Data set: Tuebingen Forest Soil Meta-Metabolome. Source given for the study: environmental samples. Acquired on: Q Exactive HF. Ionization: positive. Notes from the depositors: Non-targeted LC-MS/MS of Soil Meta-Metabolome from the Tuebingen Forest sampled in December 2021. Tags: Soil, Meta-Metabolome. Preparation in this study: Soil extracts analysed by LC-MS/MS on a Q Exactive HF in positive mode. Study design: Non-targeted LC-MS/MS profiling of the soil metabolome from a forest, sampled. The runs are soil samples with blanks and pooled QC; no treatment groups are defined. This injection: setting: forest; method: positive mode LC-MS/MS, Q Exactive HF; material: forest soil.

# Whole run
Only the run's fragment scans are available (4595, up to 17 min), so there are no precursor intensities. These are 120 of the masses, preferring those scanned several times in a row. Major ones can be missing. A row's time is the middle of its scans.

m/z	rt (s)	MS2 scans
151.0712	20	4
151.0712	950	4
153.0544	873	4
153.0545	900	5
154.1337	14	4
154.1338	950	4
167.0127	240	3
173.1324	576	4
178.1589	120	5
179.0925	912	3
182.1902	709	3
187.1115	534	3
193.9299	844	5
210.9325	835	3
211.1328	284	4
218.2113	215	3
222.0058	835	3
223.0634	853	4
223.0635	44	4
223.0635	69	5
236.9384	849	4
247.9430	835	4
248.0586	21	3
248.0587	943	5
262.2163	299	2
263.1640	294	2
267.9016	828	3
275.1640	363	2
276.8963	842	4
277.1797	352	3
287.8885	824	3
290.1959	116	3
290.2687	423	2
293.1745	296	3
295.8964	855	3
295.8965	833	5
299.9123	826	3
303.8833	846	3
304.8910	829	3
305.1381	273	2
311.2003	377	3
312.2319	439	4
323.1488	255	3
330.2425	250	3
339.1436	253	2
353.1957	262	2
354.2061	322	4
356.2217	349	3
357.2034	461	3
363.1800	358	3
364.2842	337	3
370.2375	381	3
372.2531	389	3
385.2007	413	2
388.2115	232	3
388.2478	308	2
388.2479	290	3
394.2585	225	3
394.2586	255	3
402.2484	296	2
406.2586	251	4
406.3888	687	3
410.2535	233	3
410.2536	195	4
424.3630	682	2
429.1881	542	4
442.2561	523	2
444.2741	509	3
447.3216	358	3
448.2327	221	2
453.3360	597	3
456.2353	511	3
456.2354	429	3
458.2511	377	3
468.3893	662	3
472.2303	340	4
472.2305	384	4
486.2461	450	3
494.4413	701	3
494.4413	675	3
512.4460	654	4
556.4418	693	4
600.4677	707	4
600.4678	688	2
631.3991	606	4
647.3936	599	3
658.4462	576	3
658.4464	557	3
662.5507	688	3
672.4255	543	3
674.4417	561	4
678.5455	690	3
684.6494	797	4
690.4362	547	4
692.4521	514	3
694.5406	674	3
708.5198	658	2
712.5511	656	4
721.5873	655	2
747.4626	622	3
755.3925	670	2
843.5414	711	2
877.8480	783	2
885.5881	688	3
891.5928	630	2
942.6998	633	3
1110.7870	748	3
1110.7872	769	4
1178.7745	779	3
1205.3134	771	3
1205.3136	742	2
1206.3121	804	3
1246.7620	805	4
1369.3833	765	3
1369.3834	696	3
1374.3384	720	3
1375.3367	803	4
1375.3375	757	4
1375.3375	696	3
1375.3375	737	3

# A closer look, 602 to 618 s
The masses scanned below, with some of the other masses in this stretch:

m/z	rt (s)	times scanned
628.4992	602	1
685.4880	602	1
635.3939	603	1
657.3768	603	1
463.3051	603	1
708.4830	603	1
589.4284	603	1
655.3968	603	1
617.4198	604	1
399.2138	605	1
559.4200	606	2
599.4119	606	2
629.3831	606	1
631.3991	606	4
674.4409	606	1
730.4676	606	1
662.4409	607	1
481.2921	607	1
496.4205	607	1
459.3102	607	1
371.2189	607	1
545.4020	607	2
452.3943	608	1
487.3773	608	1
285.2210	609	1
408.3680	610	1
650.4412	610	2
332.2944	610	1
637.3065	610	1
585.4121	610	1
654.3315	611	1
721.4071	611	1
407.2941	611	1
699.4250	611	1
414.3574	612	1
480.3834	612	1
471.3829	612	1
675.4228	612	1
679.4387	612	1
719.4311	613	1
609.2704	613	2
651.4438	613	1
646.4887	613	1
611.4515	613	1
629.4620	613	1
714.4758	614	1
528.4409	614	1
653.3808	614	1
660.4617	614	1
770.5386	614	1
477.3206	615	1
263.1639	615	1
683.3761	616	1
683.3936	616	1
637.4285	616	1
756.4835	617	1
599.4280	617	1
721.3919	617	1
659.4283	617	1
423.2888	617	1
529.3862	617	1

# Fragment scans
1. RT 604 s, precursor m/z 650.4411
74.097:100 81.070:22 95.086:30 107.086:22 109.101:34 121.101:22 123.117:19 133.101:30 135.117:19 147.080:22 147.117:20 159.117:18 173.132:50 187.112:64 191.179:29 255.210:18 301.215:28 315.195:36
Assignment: Ion formula C40H60NO6+; adduct and structure open. Class: Prenol lipids. This ion alone may not settle the call.

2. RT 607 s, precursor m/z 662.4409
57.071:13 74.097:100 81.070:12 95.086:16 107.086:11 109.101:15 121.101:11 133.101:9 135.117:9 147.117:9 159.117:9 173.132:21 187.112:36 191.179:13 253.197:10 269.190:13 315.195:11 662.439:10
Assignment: Low-mass fragments fit 109.101 C8H13+, 107.086 C8H11+, 95.086 C7H11+, 81.070 C6H9+. Formula: undetermined. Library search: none.

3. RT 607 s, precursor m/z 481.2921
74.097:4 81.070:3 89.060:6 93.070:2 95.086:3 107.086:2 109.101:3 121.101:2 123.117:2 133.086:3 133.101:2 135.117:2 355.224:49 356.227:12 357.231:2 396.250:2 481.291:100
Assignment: Fragment formulas: 355.224 C21H32NaO3+, 95.086 C7H11+. C28H42NaO5+; most likely C28H42O5 as [M+Na]+. No structure assigned. Class: Prenol lipids.

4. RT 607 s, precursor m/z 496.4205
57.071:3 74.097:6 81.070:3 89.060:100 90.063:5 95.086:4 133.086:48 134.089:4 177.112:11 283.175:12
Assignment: Assigned ions: 283.175 C12H27O7+, 95.086 C7H11+. Best ion formula, uncertain: C26H58NO7+.
Candidates for C26H54O7 [M+NH4]+, with the chance of each:
3,6,9,12,15,18-Hexaoxadotriacontan-1-ol, CCCCCCCCCCCCCCOCCOCCOCCOCCOCCOCCO (0.41)
other (0.59)

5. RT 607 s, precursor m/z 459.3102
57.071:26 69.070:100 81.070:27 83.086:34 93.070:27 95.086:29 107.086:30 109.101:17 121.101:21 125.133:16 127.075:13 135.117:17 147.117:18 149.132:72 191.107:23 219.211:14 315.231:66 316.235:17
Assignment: Elutes with scan 3, and the two masses fit one molecule, C28H42O5, as [M+Na]+ there and [M+H]+ here. Fragments: 315.231 C21H31O2+, 149.132 C11H17+, 83.086 C6H11+, 69.070 C5H9+. [M+H]+ of C28H42O5; a weak lead is Chaxine B, CC(C)C(C)C=CC(C)C1CCC2C(=CC(=O)OC3(C)CCC(O)CC3=O)C(=O)CCC21C or something close to it. Class: Prenol lipids.
Candidates for C28H42O5 [M+H]+, with the chance of each:
Chaxine B, CC(C)C(C)C=CC(C)C1CCC2C(=CC(=O)OC3(C)CCC(O)CC3=O)C(=O)CCC21C (0.41)
CC(C)C(C)C=CC(C)C1CCC2C(=CC(=O)OC3CCC(C)(O)C(=O)C3)C(=O)CCC21C (0.16)
other (0.43)

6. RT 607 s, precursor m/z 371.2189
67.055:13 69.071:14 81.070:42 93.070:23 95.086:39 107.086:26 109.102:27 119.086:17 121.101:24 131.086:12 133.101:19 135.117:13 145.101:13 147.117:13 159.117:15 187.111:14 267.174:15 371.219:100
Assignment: Assigned ions: 109.102 C8H13+, 107.086 C8H11+, 95.086 C7H11+, 81.070 C6H9+. Best ion formula, uncertain: C21H32NaO4+.

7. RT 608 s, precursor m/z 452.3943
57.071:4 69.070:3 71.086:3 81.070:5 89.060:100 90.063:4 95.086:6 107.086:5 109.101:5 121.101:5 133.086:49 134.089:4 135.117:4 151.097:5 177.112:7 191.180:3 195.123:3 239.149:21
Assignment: Likely CCCCCCCCCCCCCCOCCOCCOCCOCCOCCO or a close isomer (C24H50O6, [M+NH4]+). Class: Organooxygen compounds.

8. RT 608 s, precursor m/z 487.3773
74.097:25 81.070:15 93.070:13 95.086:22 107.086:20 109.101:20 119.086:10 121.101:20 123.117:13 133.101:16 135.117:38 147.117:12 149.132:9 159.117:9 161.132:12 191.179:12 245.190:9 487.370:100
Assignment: Low-mass fragments fit 109.101 C8H13+, 107.086 C8H11+, 95.086 C7H11+, 93.070 C7H9+, 81.070 C6H9+. Formula: undetermined. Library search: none.

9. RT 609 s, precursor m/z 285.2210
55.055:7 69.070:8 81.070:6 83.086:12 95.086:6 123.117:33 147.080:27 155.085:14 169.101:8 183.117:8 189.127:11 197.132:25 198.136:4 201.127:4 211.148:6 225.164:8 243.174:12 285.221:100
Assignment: Assigned product ions: 197.132 C15H17+, 155.085 C12H11+, 147.080 C10H11O+, 123.117 C9H15+. C20H29O+; most likely C20H28O as [M+H]+. No structure assigned. Class: Prenol lipids.
Candidates for C20H28O [M+H]+, with the chance of each:
7-Dehydroabietanone, CC(C)c1ccc2c(c1)C(=O)CC1C(C)(C)CCCC21C (0.49)
other (0.51)

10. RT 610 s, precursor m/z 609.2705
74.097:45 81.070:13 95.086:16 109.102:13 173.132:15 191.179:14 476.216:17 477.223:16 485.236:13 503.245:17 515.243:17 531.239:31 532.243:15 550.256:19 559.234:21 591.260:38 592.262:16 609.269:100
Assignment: Neutral losses: H2O to 591.260. Assigned ions: 591.260 C35H35N4O5+, 559.234 C34H31N4O4+, 531.239 C33H31N4O3+, 503.245 C32H31N4O2+, 95.086 C7H11+, 74.097 C4H12N+. C35H37N4O6+; most likely C35H36N4O6 as [M+H]+. No structure assigned. Class: Tetrapyrroles and derivatives.

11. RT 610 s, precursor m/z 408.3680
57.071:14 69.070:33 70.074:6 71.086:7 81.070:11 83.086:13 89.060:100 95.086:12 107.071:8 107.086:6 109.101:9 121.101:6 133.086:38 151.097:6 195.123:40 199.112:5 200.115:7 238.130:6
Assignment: [M+NH4]+ of C22H46O5; a weak lead is 2-[2-[2-(2-tetradecoxyethoxy)ethoxy]ethoxy]ethanol, CCCCCCCCCCCCCCOCCOCCOCCOCCO or something close to it. Class: Organooxygen compounds. This scan alone may not settle the call.

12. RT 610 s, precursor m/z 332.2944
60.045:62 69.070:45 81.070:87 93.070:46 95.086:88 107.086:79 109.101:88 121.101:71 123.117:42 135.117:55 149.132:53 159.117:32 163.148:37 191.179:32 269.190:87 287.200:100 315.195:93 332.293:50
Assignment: Assigned product ions: 109.101 C8H13+, 95.086 C7H11+. Ion formula C22H38NO+; adduct and structure open.

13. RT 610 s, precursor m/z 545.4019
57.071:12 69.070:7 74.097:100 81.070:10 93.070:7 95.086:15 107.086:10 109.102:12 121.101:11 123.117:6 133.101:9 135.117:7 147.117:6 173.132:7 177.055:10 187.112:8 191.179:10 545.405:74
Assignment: Best ion formula, uncertain: C33H54NO5+. What was isolated is the M+1 isotope of that ion.

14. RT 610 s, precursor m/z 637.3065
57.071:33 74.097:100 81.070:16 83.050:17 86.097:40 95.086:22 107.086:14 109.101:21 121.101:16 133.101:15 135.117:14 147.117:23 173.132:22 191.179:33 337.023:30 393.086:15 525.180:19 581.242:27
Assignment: Low-mass fragments fit 109.101 C8H13+, 107.086 C8H11+, 95.086 C7H11+, 86.097 C5H12N+, 83.050 C5H7O+. Formula: undetermined. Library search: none.

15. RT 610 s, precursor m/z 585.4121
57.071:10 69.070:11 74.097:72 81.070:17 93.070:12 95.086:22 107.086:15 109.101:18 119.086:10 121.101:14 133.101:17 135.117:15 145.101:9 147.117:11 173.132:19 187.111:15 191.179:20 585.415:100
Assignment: Low-mass fragments fit 109.101 C8H13+, 107.086 C8H11+, 95.086 C7H11+, 93.070 C7H9+, 81.070 C6H9+. Formula: undetermined. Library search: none.

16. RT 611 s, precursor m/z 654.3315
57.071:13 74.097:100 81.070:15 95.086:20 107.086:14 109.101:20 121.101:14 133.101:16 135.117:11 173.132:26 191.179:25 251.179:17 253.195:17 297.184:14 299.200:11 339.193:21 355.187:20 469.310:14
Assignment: Best ion formula, uncertain: C33H54NO8P2+. This ion alone may not settle the call.

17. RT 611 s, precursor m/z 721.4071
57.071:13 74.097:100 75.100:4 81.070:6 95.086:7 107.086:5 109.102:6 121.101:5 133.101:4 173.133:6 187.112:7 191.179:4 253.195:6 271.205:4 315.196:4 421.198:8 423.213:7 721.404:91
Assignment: Low-mass fragments fit 109.102 C8H13+, 107.086 C8H11+, 95.086 C7H11+, 81.070 C6H9+. Formula: undetermined. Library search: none.

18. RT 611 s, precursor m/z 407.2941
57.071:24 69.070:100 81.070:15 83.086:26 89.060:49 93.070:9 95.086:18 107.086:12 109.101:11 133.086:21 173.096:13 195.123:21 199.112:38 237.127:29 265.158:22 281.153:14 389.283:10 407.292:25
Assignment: Best ion formula, uncertain: C28H39O2+. This ion alone may not settle the call.

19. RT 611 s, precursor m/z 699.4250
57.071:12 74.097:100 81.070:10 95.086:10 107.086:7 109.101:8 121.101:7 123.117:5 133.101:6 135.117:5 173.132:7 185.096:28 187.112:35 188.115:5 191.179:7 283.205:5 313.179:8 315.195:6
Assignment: Low-mass fragments fit 109.101 C8H13+, 107.086 C8H11+, 95.086 C7H11+, 81.070 C6H9+. Formula: undetermined. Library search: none.

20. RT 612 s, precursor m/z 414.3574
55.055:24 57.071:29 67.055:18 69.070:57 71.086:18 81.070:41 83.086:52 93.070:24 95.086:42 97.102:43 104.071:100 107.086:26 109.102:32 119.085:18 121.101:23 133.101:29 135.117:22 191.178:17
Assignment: Ion formula C24H48NO4+; adduct and structure open.

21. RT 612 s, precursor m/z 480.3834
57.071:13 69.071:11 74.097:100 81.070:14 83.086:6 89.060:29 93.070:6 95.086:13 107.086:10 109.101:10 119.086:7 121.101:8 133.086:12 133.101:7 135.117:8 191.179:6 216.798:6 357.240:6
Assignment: Best ion formula, uncertain: C32H50NO2+. This scan alone may not settle the call.

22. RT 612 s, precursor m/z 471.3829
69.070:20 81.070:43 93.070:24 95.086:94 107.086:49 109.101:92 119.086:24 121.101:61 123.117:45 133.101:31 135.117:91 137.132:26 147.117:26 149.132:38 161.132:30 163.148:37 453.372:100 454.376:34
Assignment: Fragments: 453.372 C31H49O2+, 123.117 C9H15+, 109.101 C8H13+, 107.086 C8H11+, 95.086 C7H11+, 81.070 C6H9+. Ion formula C31H51O3+; adduct and structure open.

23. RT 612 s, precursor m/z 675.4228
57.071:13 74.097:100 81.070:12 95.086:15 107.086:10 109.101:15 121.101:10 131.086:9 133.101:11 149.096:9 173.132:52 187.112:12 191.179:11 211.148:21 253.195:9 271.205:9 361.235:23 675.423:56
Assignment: Low-mass fragments fit 149.096 C10H13O+, 109.101 C8H13+, 107.086 C8H11+, 95.086 C7H11+, 81.070 C6H9+. Formula: undetermined. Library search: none.

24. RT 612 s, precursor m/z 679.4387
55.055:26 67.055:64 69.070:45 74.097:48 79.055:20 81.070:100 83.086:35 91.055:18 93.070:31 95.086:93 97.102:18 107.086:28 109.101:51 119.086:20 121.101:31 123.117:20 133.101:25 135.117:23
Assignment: Low-mass fragments fit 109.101 C8H13+, 95.086 C7H11+, 93.070 C7H9+, 83.086 C6H11+, 81.070 C6H9+. Formula: undetermined. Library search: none.

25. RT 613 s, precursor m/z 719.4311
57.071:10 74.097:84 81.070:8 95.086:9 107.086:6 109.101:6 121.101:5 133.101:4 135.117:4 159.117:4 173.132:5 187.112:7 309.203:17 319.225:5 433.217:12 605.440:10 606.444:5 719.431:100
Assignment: Low-mass fragments fit 109.101 C8H13+, 107.086 C8H11+, 95.086 C7H11+, 81.070 C6H9+. Formula: undetermined. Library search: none.

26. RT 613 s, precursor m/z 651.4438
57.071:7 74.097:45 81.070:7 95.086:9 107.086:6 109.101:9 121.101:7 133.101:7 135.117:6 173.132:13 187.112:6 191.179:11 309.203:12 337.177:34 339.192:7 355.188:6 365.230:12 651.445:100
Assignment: Best ion formula, uncertain: C40H60NO6+. What was isolated is the M+1 isotope of that ion.

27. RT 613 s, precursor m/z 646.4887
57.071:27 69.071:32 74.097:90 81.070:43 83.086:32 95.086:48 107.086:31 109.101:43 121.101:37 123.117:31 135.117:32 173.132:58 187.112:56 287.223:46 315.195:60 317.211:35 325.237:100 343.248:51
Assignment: Low-mass fragments fit 123.117 C9H15+, 109.101 C8H13+, 107.086 C8H11+, 95.086 C7H11+, 83.086 C6H11+. Formula: undetermined. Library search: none.

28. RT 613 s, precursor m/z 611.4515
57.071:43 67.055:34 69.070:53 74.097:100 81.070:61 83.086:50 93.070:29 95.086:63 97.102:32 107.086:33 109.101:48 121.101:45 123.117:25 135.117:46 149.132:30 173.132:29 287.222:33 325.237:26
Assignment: Low-mass fragments fit 109.101 C8H13+, 107.086 C8H11+, 95.086 C7H11+, 83.086 C6H11+, 81.070 C6H9+. Formula: undetermined. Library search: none.

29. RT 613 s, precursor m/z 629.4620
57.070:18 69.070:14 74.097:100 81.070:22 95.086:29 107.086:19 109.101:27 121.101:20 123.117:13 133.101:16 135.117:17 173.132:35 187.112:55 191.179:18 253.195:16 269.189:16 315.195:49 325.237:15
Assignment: Low-mass fragments fit 123.117 C9H15+, 109.101 C8H13+, 107.086 C8H11+, 95.086 C7H11+, 81.070 C6H9+. Formula: undetermined. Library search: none.

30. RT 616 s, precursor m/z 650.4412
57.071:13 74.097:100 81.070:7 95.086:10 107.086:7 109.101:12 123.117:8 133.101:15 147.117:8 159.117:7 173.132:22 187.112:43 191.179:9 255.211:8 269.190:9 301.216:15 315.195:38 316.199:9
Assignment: Best ion formula, uncertain: C40H60NO6+. This ion alone may not settle the call.

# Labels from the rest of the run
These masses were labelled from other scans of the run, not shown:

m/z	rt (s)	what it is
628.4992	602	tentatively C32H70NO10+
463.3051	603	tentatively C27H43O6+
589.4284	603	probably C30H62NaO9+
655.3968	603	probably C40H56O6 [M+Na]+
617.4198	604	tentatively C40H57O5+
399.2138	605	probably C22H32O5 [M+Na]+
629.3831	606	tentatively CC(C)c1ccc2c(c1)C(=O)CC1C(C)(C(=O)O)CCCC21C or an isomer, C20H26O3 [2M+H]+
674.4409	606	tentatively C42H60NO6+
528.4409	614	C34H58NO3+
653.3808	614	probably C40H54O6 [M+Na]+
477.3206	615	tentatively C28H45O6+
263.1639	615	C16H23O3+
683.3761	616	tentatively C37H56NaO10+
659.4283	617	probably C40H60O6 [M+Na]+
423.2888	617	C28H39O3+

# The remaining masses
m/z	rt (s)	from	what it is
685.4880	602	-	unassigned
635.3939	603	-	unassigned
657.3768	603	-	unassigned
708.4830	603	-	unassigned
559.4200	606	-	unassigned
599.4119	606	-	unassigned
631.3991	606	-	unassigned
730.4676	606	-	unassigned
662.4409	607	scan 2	unassigned
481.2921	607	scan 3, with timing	probably [M+Na]+ of the molecule that gives 459.3102 (tentatively Chaxine B or an isomer)
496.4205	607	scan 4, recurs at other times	tentatively C26H58NO7+ (perhaps background, or a peak's tail)
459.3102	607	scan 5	tentatively Chaxine B or an isomer, C28H42O5 [M+H]+
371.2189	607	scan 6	tentatively C21H32NaO4+
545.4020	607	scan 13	perhaps an isotope peak of C33H54NO5+
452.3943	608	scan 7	likely CCCCCCCCCCCCCCOCCOCCOCCOCCOCCO or an isomer, C24H50O6 [M+NH4]+, usually a lab contaminant
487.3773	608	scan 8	unassigned
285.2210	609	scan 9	probably C20H28O [M+H]+
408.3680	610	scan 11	tentatively 2-[2-[2-(2-tetradecoxyethoxy)ethoxy]ethoxy]ethanol or an isomer, C22H46O5 [M+NH4]+, usually a lab contaminant
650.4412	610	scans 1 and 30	probably C40H60NO6+
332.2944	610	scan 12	C22H38NO+
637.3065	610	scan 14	unassigned
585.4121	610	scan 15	unassigned
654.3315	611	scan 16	tentatively C33H54NO8P2+
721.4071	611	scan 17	unassigned
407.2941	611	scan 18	tentatively C28H39O2+
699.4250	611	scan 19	unassigned
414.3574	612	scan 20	C24H48NO4+
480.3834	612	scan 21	tentatively C32H50NO2+
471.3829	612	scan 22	C31H51O3+
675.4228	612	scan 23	unassigned
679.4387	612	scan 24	unassigned
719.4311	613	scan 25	unassigned
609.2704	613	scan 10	probably C35H36N4O6 [M+H]+
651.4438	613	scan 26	perhaps an isotope peak of C40H60NO6+
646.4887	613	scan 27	unassigned
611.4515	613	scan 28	unassigned
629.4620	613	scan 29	unassigned
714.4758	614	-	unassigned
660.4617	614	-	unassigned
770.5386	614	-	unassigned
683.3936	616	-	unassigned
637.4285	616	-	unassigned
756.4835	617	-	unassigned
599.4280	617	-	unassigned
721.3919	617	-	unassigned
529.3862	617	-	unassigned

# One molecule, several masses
- At 607 s, 2 masses probably come from one molecule, tentatively Chaxine B or an isomer (C28H42O5): 459.3102 [M+H]+ and 481.2921 [M+Na]+.